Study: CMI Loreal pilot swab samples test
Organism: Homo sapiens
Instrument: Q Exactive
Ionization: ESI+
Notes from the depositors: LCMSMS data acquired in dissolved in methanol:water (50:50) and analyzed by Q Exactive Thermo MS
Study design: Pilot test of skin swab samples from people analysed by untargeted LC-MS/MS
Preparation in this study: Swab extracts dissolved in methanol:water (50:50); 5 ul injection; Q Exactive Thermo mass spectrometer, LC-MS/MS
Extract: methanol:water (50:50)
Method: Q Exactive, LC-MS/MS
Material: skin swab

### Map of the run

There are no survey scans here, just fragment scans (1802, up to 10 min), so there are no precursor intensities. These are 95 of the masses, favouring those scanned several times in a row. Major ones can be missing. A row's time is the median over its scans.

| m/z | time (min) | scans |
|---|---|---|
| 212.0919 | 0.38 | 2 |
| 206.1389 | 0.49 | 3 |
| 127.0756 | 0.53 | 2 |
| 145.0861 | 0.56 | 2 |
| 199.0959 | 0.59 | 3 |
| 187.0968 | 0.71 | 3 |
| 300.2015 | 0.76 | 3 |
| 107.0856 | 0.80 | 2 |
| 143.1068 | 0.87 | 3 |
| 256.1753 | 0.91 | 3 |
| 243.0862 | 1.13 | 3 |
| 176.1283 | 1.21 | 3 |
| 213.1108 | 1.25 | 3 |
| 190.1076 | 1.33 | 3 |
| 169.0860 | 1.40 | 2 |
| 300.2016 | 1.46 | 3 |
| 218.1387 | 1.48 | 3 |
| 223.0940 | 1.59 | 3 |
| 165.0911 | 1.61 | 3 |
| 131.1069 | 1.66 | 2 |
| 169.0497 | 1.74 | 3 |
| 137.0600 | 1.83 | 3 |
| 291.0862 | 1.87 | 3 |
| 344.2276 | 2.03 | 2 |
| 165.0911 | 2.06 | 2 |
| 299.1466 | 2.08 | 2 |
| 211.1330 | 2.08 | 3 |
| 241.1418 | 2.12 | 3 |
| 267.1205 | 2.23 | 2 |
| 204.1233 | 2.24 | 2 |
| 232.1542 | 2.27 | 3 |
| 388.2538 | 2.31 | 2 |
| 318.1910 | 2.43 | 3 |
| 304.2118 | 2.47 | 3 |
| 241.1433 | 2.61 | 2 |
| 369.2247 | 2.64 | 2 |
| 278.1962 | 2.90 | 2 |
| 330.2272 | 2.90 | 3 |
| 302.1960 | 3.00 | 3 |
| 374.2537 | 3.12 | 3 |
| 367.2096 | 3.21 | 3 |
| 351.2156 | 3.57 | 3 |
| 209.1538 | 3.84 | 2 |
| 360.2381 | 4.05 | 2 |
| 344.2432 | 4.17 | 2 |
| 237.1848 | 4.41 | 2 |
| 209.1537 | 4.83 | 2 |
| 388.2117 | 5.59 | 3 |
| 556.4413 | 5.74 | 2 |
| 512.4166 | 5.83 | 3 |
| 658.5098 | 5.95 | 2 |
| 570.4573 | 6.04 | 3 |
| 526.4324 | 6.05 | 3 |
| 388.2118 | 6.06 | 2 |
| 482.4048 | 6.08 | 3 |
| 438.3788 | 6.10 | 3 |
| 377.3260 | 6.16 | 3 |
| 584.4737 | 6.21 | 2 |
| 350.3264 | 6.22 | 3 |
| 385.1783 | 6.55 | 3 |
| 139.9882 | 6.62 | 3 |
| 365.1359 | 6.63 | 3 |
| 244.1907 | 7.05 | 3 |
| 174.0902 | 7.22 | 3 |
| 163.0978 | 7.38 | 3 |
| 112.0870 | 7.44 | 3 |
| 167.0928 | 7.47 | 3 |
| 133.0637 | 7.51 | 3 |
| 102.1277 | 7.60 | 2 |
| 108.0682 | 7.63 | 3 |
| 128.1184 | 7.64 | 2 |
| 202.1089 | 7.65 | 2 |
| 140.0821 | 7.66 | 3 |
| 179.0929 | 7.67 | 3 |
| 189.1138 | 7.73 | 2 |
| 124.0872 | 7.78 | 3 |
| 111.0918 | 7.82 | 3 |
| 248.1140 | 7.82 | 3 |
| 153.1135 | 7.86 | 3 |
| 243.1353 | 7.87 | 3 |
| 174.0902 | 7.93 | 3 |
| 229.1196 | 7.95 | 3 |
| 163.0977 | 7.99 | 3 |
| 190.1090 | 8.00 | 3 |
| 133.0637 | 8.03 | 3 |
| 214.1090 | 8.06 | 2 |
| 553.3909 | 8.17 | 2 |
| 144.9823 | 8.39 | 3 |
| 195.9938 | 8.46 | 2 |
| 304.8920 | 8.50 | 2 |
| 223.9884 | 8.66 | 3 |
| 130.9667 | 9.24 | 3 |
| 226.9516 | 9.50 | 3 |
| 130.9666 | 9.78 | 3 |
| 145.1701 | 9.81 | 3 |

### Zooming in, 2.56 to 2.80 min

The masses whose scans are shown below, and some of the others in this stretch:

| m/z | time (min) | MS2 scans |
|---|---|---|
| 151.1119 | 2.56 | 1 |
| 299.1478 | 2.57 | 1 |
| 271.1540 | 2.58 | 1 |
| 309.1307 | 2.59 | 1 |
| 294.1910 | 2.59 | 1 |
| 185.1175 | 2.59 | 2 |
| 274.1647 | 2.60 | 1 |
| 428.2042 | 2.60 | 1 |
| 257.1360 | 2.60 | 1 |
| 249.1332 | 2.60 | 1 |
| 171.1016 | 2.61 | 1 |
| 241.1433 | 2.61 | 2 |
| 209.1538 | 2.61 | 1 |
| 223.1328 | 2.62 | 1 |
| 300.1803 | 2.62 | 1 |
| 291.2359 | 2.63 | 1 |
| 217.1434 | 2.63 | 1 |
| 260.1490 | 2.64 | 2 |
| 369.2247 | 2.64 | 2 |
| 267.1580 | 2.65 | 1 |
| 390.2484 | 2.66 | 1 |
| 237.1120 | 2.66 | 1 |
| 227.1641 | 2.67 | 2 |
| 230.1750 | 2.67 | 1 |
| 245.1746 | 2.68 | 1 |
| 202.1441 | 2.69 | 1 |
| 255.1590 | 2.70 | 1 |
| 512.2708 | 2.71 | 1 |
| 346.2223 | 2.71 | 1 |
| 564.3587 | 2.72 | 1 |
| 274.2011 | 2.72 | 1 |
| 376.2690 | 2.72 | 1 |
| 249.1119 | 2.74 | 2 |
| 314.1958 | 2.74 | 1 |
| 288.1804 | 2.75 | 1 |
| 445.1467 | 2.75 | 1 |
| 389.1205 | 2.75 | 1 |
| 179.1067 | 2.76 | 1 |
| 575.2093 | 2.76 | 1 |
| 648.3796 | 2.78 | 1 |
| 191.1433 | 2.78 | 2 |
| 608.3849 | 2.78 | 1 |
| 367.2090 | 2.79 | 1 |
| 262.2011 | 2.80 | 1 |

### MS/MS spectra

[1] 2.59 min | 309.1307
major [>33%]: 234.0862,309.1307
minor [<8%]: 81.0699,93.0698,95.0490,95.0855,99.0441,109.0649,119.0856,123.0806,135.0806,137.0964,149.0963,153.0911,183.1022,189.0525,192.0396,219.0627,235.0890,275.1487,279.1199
C14H22NaO6+; most likely C14H22O6 as [M+Na]+. No structure assigned. Estimated probability 0.95. Class: Benzene and substituted derivatives.
Annotated peaks:
  99.0441 C5H7O2+
  109.0649 C7H9O+
  123.0806 C8H11O+ (loss of C6H11NaO5)
  137.0964 C9H13O+ (loss of C5H9NaO5)
  219.0627 C10H12NaO4+ (loss of C4H10O2)
  234.0862 C11H15NaO4+•
  309.1307 precursor
Candidates for C14H22O6 [M+Na]+, with the chance of each:
  COc1cc(CCCO)cc(OC)c1OC(CO)CO 52%
  other 48%

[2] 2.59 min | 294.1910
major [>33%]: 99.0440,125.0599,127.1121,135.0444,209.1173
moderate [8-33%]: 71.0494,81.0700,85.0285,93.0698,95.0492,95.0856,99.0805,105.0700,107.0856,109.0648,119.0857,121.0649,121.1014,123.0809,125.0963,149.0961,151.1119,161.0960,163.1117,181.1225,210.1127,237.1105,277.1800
C13H28NO6+; most likely C13H24O6 as [M+NH4]+. No structure assigned. Estimated probability 0.73.
Annotated peaks:
  71.0494 C4H7O+
  81.0700 C6H9+
  85.0285 C4H5O2+
  93.0698 C7H9+
  95.0492 C6H7O+
  95.0856 C7H11+
  99.0440 C5H7O2+
  99.0805 C6H11O+ (loss of C7H17NO5)
  105.0700 C8H9+
  107.0856 C8H11+
  109.0648 C7H9O+
  119.0857 C9H11+
  121.0649 C8H9O+
  121.1014 C9H13+
  123.0809 C8H11O+
  125.0599 C7H9O2+
  125.0963 C8H13O+
  127.1121 C8H15O+ (loss of C5H13NO5)
  135.0444 C8H7O2+
  149.0961 C10H13O+
  151.1119 C10H15O+
  161.0960 C11H13O+
  163.1117 C11H15O+
  181.1225 C11H17O2+
  209.1173 C12H17O3+
  210.1127 C11H16NO3+

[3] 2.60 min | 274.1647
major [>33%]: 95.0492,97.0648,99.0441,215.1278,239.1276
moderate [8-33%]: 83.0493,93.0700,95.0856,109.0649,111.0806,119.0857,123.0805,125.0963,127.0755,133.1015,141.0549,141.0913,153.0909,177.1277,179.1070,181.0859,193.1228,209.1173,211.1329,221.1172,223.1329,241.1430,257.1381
Composition C13H24NO5+; not identified further. Estimated probability 0.97.
Annotated peaks:
  83.0493 C5H7O+ (loss of C8H17NO4)
  93.0700 C7H9+ (loss of C6H15NO5)
  95.0492 C6H7O+ (loss of C7H17NO4)
  95.0856 C7H11+ (loss of C6H13NO5)
  97.0648 C6H9O+ (loss of C7H15NO4)
  99.0441 C5H7O2+ (loss of C8H17NO3)
  109.0649 C7H9O+ (loss of C6H15NO4)
  111.0806 C7H11O+ (loss of C6H13NO4)
  119.0857 C9H11+
  123.0805 C8H11O+ (loss of C5H13NO4)
  125.0963 C8H13O+ (loss of C5H11NO4)
  127.0755 C7H11O2+ (loss of C6H13NO3)
  133.1015 C10H13+
  141.0549 C7H9O3+ (loss of C6H15NO2)
  141.0913 C8H13O2+ (loss of C5H11NO3)
  153.0909 C9H13O2+ (loss of C4H11NO3)
  177.1277 C12H17O+
  179.1070 C11H15O2+
  181.0859 C10H13O3+
  193.1228 C12H17O2+
  209.1173 C12H17O3+
  211.1329 C12H19O3+ (loss of CH5NO2)
  215.1278 C11H19O4+ (loss of C2H5NO)
  221.1172 C13H17O3+ (loss of 2 H2O + NH3)
  239.1276 C13H19O4+ (loss of H2O + NH3)
  257.1381 C13H21O5+ (loss of NH3)

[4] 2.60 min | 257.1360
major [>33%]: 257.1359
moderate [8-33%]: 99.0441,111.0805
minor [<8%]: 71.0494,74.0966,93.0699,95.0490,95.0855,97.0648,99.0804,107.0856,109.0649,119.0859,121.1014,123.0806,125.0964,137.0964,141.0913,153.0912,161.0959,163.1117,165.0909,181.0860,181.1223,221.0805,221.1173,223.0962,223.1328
C11H22NaO5+; most likely C11H22O5 as [M+Na]+. No structure assigned. This ion alone may not settle the call. Estimated probability 0.89.
Annotated peaks:
  71.0494 C4H7O+ (loss of C7H15NaO4)
  93.0699 C7H9+
  95.0490 C6H7O+
  95.0855 C7H11+
  97.0648 C6H9O+
  99.0441 C5H7O2+
  99.0804 C6H11O+ (loss of C5H11NaO4)
  107.0856 C8H11+
  109.0649 C7H9O+
  111.0805 C7H11O+
  119.0859 C9H11+
  121.1014 C9H13+
  123.0806 C8H11O+
  125.0964 C8H13O+
  137.0964 C9H13O+
  141.0913 C8H13O2+
  153.0912 C9H13O2+
  161.0959 C11H13O+
  163.1117 C11H15O+
  165.0909 C10H13O2+
  181.1223 C11H17O2+
  257.1359 precursor

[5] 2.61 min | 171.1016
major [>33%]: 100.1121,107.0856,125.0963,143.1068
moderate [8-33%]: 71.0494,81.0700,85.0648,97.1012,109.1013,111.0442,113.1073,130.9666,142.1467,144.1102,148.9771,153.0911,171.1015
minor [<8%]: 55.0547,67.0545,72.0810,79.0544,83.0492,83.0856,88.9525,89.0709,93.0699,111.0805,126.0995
C9H15O3+; most likely C9H14O3 as [M+H]+. No structure assigned. Estimated probability 0.92.
Annotated peaks:
  55.0547 C4H7+ (loss of C5H8O3)
  67.0545 C5H7+ (loss of C4H8O3)
  71.0494 C4H7O+ (loss of C5H8O2)
  79.0544 C6H7+ (loss of C3H8O3)
  81.0700 C6H9+ (loss of C3H6O3)
  83.0492 C5H7O+ (loss of C4H8O2)
  83.0856 C6H11+ (loss of C3H4O3)
  85.0648 C5H9O+ (loss of C4H6O2)
  93.0699 C7H9+ (loss of C2H6O3)
  97.1012 C7H13+ (loss of C2H2O3)
  107.0856 C8H11+ (loss of CH2O2 + H2O)
  109.1013 C8H13+ (loss of CH2O3)
  111.0442 C6H7O2+ (loss of C3H8O)
  111.0805 C7H11O+ (loss of C2H4O2)
  125.0963 C8H13O+ (loss of CH2O2)
  143.1068 C8H15O2+ (loss of CO)
  153.0911 C9H13O2+ (loss of H2O)
  171.1015 precursor

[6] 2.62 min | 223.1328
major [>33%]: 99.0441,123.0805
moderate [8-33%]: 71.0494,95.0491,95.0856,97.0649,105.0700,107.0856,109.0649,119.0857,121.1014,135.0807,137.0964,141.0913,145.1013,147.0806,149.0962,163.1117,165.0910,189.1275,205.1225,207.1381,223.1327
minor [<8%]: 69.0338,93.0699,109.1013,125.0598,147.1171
Composition C13H19O3+; not identified further. This ion alone may not settle the call. Estimated probability 0.97.
Annotated peaks:
  69.0338 C4H5O+ (loss of C9H14O2)
  71.0494 C4H7O+ (loss of C9H12O2)
  93.0699 C7H9+ (loss of C6H10O3)
  95.0491 C6H7O+ (loss of C7H12O2)
  95.0856 C7H11+ (loss of C6H8O3)
  97.0649 C6H9O+ (loss of C7H10O2)
  99.0441 C5H7O2+ (loss of C8H12O)
  105.0700 C8H9+ (loss of C5H10O3)
  107.0856 C8H11+ (loss of C5H8O3)
  109.0649 C7H9O+ (loss of C6H10O2)
  109.1013 C8H13+ (loss of C5H6O3)
  119.0857 C9H11+ (loss of C4H8O3)
  121.1014 C9H13+ (loss of C4H6O3)
  123.0805 C8H11O+ (loss of C5H8O2)
  125.0598 C7H9O2+ (loss of C6H10O)
  135.0807 C9H11O+ (loss of C4H8O2)
  137.0964 C9H13O+ (loss of C4H6O2)
  141.0913 C8H13O2+ (loss of C5H6O)
  145.1013 C11H13+ (loss of C2H6O3)
  147.0806 C10H11O+ (loss of C3H8O2)
  147.1171 C11H15+ (loss of C2H4O3)
  149.0962 C10H13O+ (loss of C3H6O2)
  163.1117 C11H15O+ (loss of C2H4O2)
  165.0910 C10H13O2+ (loss of C3H6O)
  205.1225 C13H17O2+ (loss of H2O)
  223.1327 precursor

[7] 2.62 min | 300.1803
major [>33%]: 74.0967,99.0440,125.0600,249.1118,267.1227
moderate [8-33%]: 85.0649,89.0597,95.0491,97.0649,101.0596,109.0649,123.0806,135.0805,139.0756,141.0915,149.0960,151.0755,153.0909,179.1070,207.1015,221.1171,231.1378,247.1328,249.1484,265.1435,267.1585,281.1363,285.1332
Composition C15H26NO5+; not identified further. This ion alone may not settle the call. Estimated probability 0.90.
Annotated peaks:
  74.0967 C4H12N+
  85.0649 C5H9O+
  89.0597 C4H9O2+
  95.0491 C6H7O+
  97.0649 C6H9O+
  99.0440 C5H7O2+
  101.0596 C5H9O2+ (loss of C10H17NO3)
  109.0649 C7H9O+ (loss of C8H17NO4)
  123.0806 C8H11O+ (loss of C7H15NO4)
  125.0600 C7H9O2+ (loss of C8H17NO3)
  135.0805 C9H11O+ (loss of C6H15NO4)
  139.0756 C8H11O2+ (loss of C7H15NO3)
  141.0915 C8H13O2+ (loss of C7H13NO3)
  149.0960 C10H13O+ (loss of C5H13NO4)
  151.0755 C9H11O2+ (loss of C6H15NO3)
  153.0909 C9H13O2+ (loss of C6H13NO3)
  179.1070 C11H15O2+ (loss of C4H11NO3)
  207.1015 C12H15O3+
  221.1171 C13H17O3+
  247.1328 C15H19O3+ (loss of 2 H2O + NH3)
  265.1435 C15H21O4+ (loss of H2O + NH3)

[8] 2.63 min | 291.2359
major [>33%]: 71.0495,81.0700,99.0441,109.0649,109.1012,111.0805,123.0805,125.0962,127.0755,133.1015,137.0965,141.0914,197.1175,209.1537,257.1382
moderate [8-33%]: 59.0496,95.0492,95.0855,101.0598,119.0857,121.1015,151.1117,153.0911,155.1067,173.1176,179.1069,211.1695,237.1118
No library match. Formula: undetermined. By mass alone: 81.0700 C6H9+, 71.0495 C4H7O+, 59.0496 C3H7O+.

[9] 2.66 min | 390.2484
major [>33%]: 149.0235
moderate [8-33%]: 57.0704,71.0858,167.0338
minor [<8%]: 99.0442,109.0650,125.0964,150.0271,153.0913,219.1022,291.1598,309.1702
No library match. Formula: undetermined. By mass alone: 99.0442 C5H7O2+, 71.0858 C5H11+, 57.0704 C4H9+.

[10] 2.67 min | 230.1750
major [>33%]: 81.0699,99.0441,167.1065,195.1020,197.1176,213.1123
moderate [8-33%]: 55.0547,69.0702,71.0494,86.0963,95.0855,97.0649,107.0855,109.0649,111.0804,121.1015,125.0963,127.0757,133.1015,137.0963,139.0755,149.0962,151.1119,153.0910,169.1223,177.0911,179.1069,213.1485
Tentative composition C12H24NO3+. Estimated probability 0.81.
Annotated peaks:
  55.0547 C4H7+ (loss of C8H17NO3)
  69.0702 C5H9+ (loss of C7H15NO3)
  71.0494 C4H7O+ (loss of C8H17NO2)
  81.0699 C6H9+ (loss of C6H15NO3)
  95.0855 C7H11+ (loss of C5H13NO3)
  97.0649 C6H9O+ (loss of C6H15NO2)
  99.0441 C5H7O2+ (loss of C7H17NO)
  107.0855 C8H11+
  109.0649 C7H9O+
  111.0804 C7H11O+ (loss of C5H13NO2)
  121.1015 C9H13+
  125.0963 C8H13O+ (loss of C4H11NO2)
  127.0757 C7H11O2+ (loss of C5H13NO)
  133.1015 C10H13+
  137.0963 C9H13O+
  149.0962 C10H13O+
  151.1119 C10H15O+
  153.0910 C9H13O2+
  167.1065 C10H15O2+
  169.1223 C10H17O2+ (loss of C2H7NO)
  213.1485 C12H21O3+ (loss of NH3)

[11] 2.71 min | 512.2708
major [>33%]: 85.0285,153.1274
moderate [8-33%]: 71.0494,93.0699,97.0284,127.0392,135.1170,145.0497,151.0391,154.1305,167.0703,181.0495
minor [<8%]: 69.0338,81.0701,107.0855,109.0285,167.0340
C22H42NO12+; most likely C22H38O12 as [M+NH4]+. No structure assigned. Estimated probability 0.95.
Annotated peaks:
  69.0338 C4H5O+
  71.0494 C4H7O+
  81.0701 C6H9+
  85.0285 C4H5O2+
  93.0699 C7H9+
  97.0284 C5H5O2+
  107.0855 C8H11+
  127.0392 C6H7O3+
  135.1170 C10H15+
  145.0497 C6H9O4+
  151.0391 C8H7O3+
  153.1274 C10H17O+
  167.0703 C9H11O3+
  181.0495 C9H9O4+

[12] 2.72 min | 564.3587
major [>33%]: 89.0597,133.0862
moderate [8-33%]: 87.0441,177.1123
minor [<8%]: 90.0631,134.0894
Tentative: dodecaethylene glycol (C24H50O13, [M+NH4]+), OCCOCCOCCOCCOCCOCCOCCOCCOCCOCCOCCOCCO, or a close isomer. (Organic oxygen compounds / Organooxygen compounds).
Annotated peaks:
  87.0441 C4H7O2+
  89.0597 C4H9O2+
  133.0862 C6H13O3+
  177.1123 C8H17O4+

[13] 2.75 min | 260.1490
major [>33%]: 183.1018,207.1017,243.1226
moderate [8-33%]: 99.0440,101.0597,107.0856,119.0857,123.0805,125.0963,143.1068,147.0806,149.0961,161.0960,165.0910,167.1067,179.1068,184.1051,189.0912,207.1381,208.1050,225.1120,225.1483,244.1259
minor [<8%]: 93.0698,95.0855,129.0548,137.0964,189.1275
Composition C12H22NO5+; not identified further. Estimated probability 1.00.
Annotated peaks:
  93.0698 C7H9+ (loss of C5H13NO5)
  95.0855 C7H11+ (loss of C5H11NO5)
  99.0440 C5H7O2+ (loss of C7H15NO3)
  101.0597 C5H9O2+ (loss of C7H13NO3)
  107.0856 C8H11+ (loss of C4H11NO5)
  119.0857 C9H11+
  123.0805 C8H11O+ (loss of C4H11NO4)
  125.0963 C8H13O+ (loss of C4H9NO4)
  129.0548 C6H9O3+ (loss of C6H13NO2)
  137.0964 C9H13O+ (loss of C3H9NO4)
  143.1068 C8H15O2+ (loss of C4H7NO3)
  147.0806 C10H11O+
  149.0961 C10H13O+
  161.0960 C11H13O+
  165.0910 C10H13O2+
  167.1067 C10H15O2+ (loss of C2H7NO3)
  179.1068 C11H15O2+
  183.1018 C10H15O3+ (loss of C2H7NO2)
  189.0912 C12H13O2+
  207.1017 C12H15O3+ (loss of 2 H2O + NH3)
  225.1120 C12H17O4+ (loss of H2O + NH3)
  243.1226 C12H19O5+ (loss of NH3)

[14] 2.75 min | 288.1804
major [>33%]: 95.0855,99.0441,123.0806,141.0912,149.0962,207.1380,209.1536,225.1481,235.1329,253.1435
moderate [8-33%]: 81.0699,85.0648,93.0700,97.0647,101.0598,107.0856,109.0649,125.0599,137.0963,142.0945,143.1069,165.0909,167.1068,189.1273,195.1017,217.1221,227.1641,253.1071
C14H26NO5+; most likely C14H22O5 as [M+NH4]+. No structure assigned. Estimated probability 0.96.
Annotated peaks:
  81.0699 C6H9+
  85.0648 C5H9O+
  93.0700 C7H9+ (loss of C7H17NO5)
  95.0855 C7H11+ (loss of C7H15NO5)
  97.0647 C6H9O+ (loss of C8H17NO4)
  99.0441 C5H7O2+ (loss of C9H19NO3)
  101.0598 C5H9O2+ (loss of C9H17NO3)
  107.0856 C8H11+ (loss of C6H15NO5)
  109.0649 C7H9O+ (loss of C7H17NO4)
  123.0806 C8H11O+ (loss of C6H15NO4)
  125.0599 C7H9O2+ (loss of C7H17NO3)
  137.0963 C9H13O+ (loss of C5H13NO4)
  141.0912 C8H13O2+ (loss of C6H13NO3)
  143.1069 C8H15O2+ (loss of C6H11NO3)
  149.0962 C10H13O+
  167.1068 C10H15O2+ (loss of C4H11NO3)
  189.1273 C13H17O+
  195.1017 C11H15O3+
  207.1380 C13H19O2+
  209.1536 C13H21O2+ (loss of CH5NO3)
  217.1221 C14H17O2+
  225.1481 C13H21O3+ (loss of CH5NO2)
  227.1641 C13H23O3+ (loss of CH3NO2)
  235.1329 C14H19O3+ (loss of 2 H2O + NH3)
  253.1435 C14H21O4+ (loss of H2O + NH3)

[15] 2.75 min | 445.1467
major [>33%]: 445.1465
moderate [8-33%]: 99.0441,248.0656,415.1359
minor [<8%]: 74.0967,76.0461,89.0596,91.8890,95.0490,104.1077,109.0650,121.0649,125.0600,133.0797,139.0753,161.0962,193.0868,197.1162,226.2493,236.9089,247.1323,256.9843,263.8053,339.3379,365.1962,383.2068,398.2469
Tentative composition C21H26NaO9+. Estimated probability 0.63.
Annotated peaks:
  89.0596 C4H9O2+
  95.0490 C6H7O+
  99.0441 C5H7O2+
  109.0650 C7H9O+
  121.0649 C8H9O+
  125.0600 C7H9O2+
  139.0753 C8H11O2+
  161.0962 C11H13O+
  193.0868 C11H13O3+
  247.1323 C15H19O3+ (loss of C6H7NaO6)
  248.0656 C11H13NaO5+•
  415.1359 C20H24NaO8+ (loss of CH2O)
  445.1465 precursor

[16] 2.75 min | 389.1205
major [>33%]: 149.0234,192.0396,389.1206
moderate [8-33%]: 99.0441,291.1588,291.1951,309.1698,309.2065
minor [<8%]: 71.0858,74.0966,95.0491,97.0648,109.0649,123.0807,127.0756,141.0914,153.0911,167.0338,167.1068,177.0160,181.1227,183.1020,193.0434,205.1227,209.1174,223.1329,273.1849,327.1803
C18H22NaO8+; most likely C18H22O8 as [M+Na]+. No structure assigned. Estimated probability 0.90.
Annotated peaks:
  71.0858 C5H11+
  95.0491 C6H7O+
  97.0648 C6H9O+
  99.0441 C5H7O2+
  109.0649 C7H9O+
  123.0807 C8H11O+
  127.0756 C7H11O2+
  141.0914 C8H13O2+
  149.0234 C8H5O3+
  153.0911 C9H13O2+
  167.0338 C8H7O4+
  167.1068 C10H15O2+
  177.0160 C7H6NaO4+
  181.1227 C11H17O2+
  183.1020 C10H15O3+
  192.0396 C8H9NaO4+•
  205.1227 C13H17O2+ (loss of C5H5NaO6)
  209.1174 C12H17O3+ (loss of C6H5NaO5)
  223.1329 C13H19O3+ (loss of C5H3NaO5)
  389.1206 precursor

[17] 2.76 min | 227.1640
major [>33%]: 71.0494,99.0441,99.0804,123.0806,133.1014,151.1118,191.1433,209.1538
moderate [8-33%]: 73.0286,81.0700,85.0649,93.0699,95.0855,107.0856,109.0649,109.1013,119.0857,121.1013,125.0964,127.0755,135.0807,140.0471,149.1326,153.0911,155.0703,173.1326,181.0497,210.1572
Composition C13H23O3+; not identified further. Estimated probability 1.00.
Annotated peaks:
  71.0494 C4H7O+ (loss of C9H16O2)
  73.0286 C3H5O2+ (loss of C10H18O)
  81.0700 C6H9+ (loss of C7H14O3)
  85.0649 C5H9O+ (loss of C8H14O2)
  93.0699 C7H9+ (loss of C6H14O3)
  95.0855 C7H11+ (loss of C6H12O3)
  99.0441 C5H7O2+ (loss of C8H16O)
  99.0804 C6H11O+ (loss of C7H12O2)
  107.0856 C8H11+ (loss of C5H12O3)
  109.0649 C7H9O+ (loss of C6H14O2)
  109.1013 C8H13+ (loss of C5H10O3)
  119.0857 C9H11+
  121.1013 C9H13+ (loss of C4H10O3)
  123.0806 C8H11O+ (loss of C5H12O2)
  125.0964 C8H13O+ (loss of C5H10O2)
  127.0755 C7H11O2+ (loss of C6H12O)
  133.1014 C10H13+
  149.1326 C11H17+ (loss of C2H6O3)
  151.1118 C10H15O+ (loss of C3H8O2)
  153.0911 C9H13O2+ (loss of C4H10O)
  155.0703 C8H11O3+ (loss of C5H12)
  173.1326 C13H17+ (loss of 3 H2O)
  191.1433 C13H19O+ (loss of 2 H2O)
  209.1538 C13H21O2+ (loss of H2O)

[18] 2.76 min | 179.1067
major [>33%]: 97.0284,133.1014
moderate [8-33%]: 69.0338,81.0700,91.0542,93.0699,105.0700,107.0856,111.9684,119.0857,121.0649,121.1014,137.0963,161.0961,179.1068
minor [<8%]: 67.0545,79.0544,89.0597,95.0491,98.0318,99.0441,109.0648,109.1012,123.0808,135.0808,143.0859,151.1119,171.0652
Composition C11H15O2+; not identified further. Estimated probability 0.99.
Annotated peaks:
  67.0545 C5H7+ (loss of C6H8O2)
  69.0338 C4H5O+ (loss of C7H10O)
  79.0544 C6H7+ (loss of C5H8O2)
  81.0700 C6H9+ (loss of C5H6O2)
  91.0542 C7H7+ (loss of C4H8O2)
  93.0699 C7H9+ (loss of C4H6O2)
  95.0491 C6H7O+ (loss of C5H8O)
  97.0284 C5H5O2+ (loss of C6H10)
  99.0441 C5H7O2+ (loss of C6H8)
  105.0700 C8H9+ (loss of C3H6O2)
  107.0856 C8H11+ (loss of C3H4O2)
  109.0648 C7H9O+ (loss of C4H6O)
  109.1012 C8H13+ (loss of C3H2O2)
  119.0857 C9H11+ (loss of C2H4O2)
  121.0649 C8H9O+ (loss of C3H6O)
  121.1014 C9H13+ (loss of C2H2O2)
  123.0808 C8H11O+ (loss of C3H4O)
  133.1014 C10H13+ (loss of CH2O2)
  135.0808 C9H11O+ (loss of C2H4O)
  137.0963 C9H13O+ (loss of C2H2O)
  143.0859 C11H11+ (loss of 2 H2O)
  151.1119 C10H15O+ (loss of CO)
  161.0961 C11H13O+ (loss of H2O)
  179.1068 precursor

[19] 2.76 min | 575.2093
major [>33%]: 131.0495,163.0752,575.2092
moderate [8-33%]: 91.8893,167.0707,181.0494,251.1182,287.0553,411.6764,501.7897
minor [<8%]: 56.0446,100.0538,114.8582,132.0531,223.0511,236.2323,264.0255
Tentative composition C27H36NaO12+. This scan alone may not settle the call. Estimated probability 0.79.
Annotated peaks:
  131.0495 C9H7O+
  163.0752 C10H11O2+
  167.0707 C9H11O3+
  181.0494 C9H9O4+
  287.0553 C15H11O6+
  575.2092 precursor

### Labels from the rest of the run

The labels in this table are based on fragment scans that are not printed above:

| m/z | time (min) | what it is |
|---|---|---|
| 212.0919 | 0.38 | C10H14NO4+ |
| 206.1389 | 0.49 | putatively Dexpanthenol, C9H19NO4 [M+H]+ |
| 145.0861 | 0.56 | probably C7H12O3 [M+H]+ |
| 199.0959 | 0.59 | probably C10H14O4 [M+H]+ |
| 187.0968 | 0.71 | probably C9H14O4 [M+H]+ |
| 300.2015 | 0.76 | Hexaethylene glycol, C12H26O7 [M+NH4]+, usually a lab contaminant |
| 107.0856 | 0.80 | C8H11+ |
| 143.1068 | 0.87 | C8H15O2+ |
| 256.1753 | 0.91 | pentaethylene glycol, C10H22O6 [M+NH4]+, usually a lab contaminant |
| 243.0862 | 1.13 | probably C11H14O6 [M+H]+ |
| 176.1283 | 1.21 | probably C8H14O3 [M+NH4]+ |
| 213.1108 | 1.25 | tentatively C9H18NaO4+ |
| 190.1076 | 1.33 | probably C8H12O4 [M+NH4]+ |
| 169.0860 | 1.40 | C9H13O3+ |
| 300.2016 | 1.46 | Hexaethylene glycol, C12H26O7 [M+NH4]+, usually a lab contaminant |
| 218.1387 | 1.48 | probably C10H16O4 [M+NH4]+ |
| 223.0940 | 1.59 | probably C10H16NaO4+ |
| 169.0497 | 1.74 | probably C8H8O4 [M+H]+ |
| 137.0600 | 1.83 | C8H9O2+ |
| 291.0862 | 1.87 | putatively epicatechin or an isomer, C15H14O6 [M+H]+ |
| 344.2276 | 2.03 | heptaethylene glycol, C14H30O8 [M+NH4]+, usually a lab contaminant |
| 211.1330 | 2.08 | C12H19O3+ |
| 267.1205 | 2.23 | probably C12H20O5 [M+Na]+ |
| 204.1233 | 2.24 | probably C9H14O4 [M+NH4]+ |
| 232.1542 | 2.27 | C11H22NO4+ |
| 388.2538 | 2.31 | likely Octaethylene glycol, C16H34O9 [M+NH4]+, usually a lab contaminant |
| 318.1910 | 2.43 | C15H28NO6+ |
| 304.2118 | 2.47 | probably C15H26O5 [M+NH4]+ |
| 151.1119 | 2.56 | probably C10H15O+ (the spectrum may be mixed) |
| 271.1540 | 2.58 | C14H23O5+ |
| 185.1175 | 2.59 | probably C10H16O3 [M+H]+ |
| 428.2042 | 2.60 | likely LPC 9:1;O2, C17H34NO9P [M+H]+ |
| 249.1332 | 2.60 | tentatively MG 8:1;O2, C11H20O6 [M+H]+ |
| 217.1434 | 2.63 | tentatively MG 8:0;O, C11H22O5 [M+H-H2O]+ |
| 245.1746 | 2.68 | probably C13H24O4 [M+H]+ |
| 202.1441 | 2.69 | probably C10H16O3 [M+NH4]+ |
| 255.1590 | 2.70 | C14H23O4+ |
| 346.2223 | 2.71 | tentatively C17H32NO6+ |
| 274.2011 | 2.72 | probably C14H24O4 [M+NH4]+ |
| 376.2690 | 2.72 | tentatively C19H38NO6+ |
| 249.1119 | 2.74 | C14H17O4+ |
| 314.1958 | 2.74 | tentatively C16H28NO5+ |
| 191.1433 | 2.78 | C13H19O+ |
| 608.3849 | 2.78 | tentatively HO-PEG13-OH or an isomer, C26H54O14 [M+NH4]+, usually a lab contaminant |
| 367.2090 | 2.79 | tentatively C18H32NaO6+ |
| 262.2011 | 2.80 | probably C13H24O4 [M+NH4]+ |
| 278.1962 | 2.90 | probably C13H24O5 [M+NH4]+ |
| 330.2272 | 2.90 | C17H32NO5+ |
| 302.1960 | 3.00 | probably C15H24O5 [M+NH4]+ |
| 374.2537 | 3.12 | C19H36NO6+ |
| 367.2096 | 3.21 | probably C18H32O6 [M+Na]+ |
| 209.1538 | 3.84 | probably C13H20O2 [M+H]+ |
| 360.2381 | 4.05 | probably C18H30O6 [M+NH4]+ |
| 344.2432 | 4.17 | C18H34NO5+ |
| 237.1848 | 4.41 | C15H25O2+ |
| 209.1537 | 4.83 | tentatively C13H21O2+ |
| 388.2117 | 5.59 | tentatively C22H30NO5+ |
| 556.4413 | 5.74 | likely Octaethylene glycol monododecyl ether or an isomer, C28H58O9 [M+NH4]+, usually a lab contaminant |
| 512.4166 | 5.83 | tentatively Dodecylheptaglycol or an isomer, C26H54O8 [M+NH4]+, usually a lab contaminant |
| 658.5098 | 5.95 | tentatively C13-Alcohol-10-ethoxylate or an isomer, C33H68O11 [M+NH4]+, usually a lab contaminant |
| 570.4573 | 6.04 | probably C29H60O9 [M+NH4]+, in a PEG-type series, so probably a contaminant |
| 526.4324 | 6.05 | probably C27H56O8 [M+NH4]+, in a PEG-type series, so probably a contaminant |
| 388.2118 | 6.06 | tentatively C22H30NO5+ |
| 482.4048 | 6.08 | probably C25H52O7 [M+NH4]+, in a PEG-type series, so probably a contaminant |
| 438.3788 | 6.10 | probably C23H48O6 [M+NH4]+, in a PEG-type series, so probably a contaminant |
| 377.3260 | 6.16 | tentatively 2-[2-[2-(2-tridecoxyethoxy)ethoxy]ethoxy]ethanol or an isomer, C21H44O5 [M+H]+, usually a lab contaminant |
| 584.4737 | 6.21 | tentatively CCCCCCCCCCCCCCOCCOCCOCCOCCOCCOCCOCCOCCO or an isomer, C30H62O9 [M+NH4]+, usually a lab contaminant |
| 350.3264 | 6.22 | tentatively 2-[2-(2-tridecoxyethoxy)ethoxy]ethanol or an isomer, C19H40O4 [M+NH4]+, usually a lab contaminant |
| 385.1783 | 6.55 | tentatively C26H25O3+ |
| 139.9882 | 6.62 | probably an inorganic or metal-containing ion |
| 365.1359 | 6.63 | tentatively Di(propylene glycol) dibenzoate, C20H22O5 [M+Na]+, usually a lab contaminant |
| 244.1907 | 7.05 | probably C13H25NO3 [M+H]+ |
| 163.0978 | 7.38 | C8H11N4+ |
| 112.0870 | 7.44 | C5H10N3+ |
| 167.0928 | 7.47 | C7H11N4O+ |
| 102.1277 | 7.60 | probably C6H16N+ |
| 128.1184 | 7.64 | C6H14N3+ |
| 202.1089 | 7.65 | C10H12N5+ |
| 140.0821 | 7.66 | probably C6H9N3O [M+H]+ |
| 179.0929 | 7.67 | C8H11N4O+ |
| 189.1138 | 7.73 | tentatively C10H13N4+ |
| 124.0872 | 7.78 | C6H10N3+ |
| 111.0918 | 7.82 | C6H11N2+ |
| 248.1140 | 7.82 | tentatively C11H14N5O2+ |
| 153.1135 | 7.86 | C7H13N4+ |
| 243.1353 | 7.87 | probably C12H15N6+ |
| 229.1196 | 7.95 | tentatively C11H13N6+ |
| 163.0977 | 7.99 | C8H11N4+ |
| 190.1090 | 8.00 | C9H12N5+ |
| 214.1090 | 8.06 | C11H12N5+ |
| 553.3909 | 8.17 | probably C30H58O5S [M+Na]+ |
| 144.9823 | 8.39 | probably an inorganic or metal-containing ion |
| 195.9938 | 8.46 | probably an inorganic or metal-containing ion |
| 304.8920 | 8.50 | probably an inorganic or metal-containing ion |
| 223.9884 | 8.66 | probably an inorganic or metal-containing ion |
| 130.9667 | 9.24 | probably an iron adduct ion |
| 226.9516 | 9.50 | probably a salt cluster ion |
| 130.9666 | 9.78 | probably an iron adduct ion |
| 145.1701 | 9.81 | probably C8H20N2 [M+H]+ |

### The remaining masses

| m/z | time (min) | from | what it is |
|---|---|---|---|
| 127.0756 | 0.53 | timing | probably [M+H-H2O]+ of the molecule that gives 145.0861 (C7H12O3) |
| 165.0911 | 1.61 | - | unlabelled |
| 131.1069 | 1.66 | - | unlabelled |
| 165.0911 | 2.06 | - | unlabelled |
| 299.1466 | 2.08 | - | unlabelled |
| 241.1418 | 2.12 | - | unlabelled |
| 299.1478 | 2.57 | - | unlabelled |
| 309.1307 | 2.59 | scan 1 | probably C14H22O6 [M+Na]+ |
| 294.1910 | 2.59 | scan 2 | probably C13H24O6 [M+NH4]+ |
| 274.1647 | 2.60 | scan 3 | C13H24NO5+ |
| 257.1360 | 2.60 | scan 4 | probably C11H22O5 [M+Na]+ |
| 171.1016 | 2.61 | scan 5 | probably C9H14O3 [M+H]+ |
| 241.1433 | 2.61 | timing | probably [M+H-2H2O]+ of the molecule that gives 294.1910 (C13H24O6) |
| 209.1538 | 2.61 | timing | probably [M+H-2H2O]+ of the molecule that gives 245.1746 (C13H24O4) |
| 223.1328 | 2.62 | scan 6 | probably C13H19O3+ |
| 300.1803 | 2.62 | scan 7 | probably C15H26NO5+ |
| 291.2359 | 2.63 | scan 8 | unlabelled |
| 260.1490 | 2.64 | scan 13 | C12H22NO5+ |
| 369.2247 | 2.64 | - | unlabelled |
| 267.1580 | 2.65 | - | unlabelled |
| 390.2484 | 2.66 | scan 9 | unlabelled |
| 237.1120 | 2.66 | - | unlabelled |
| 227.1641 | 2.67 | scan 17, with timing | probably [M+H-H2O]+ of the molecule that gives 245.1746 (C13H24O4) |
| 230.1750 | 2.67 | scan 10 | tentatively C12H24NO3+ |
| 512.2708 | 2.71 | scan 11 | probably C22H38O12 [M+NH4]+ |
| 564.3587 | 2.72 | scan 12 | tentatively dodecaethylene glycol or an isomer, C24H50O13 [M+NH4]+, usually a lab contaminant |
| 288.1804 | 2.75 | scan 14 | probably C14H22O5 [M+NH4]+ |
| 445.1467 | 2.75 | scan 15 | tentatively C21H26NaO9+ |
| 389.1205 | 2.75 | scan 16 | probably C18H22O8 [M+Na]+ |
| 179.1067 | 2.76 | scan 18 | C11H15O2+ |
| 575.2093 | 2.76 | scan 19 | tentatively C27H36NaO12+ |
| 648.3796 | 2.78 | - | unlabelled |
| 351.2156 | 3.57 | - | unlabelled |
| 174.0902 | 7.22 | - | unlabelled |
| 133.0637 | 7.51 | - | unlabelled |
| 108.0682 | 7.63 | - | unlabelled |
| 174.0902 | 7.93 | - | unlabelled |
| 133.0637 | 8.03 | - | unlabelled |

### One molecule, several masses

- At 0.56 min, 2 masses probably come from one molecule, C7H12O3: 145.0861 [M+H]+ and 127.0756 [M+H-H2O]+.
- At 2.59 min, 2 masses probably come from one molecule, C13H24O6: 294.1910 [M+NH4]+ and 241.1433 [M+H-2H2O]+.
- At 2.68 min, 3 masses probably come from one molecule, C13H24O4: 245.1746 [M+H]+, 227.1641 [M+H-H2O]+ and 209.1538 [M+H-2H2O]+.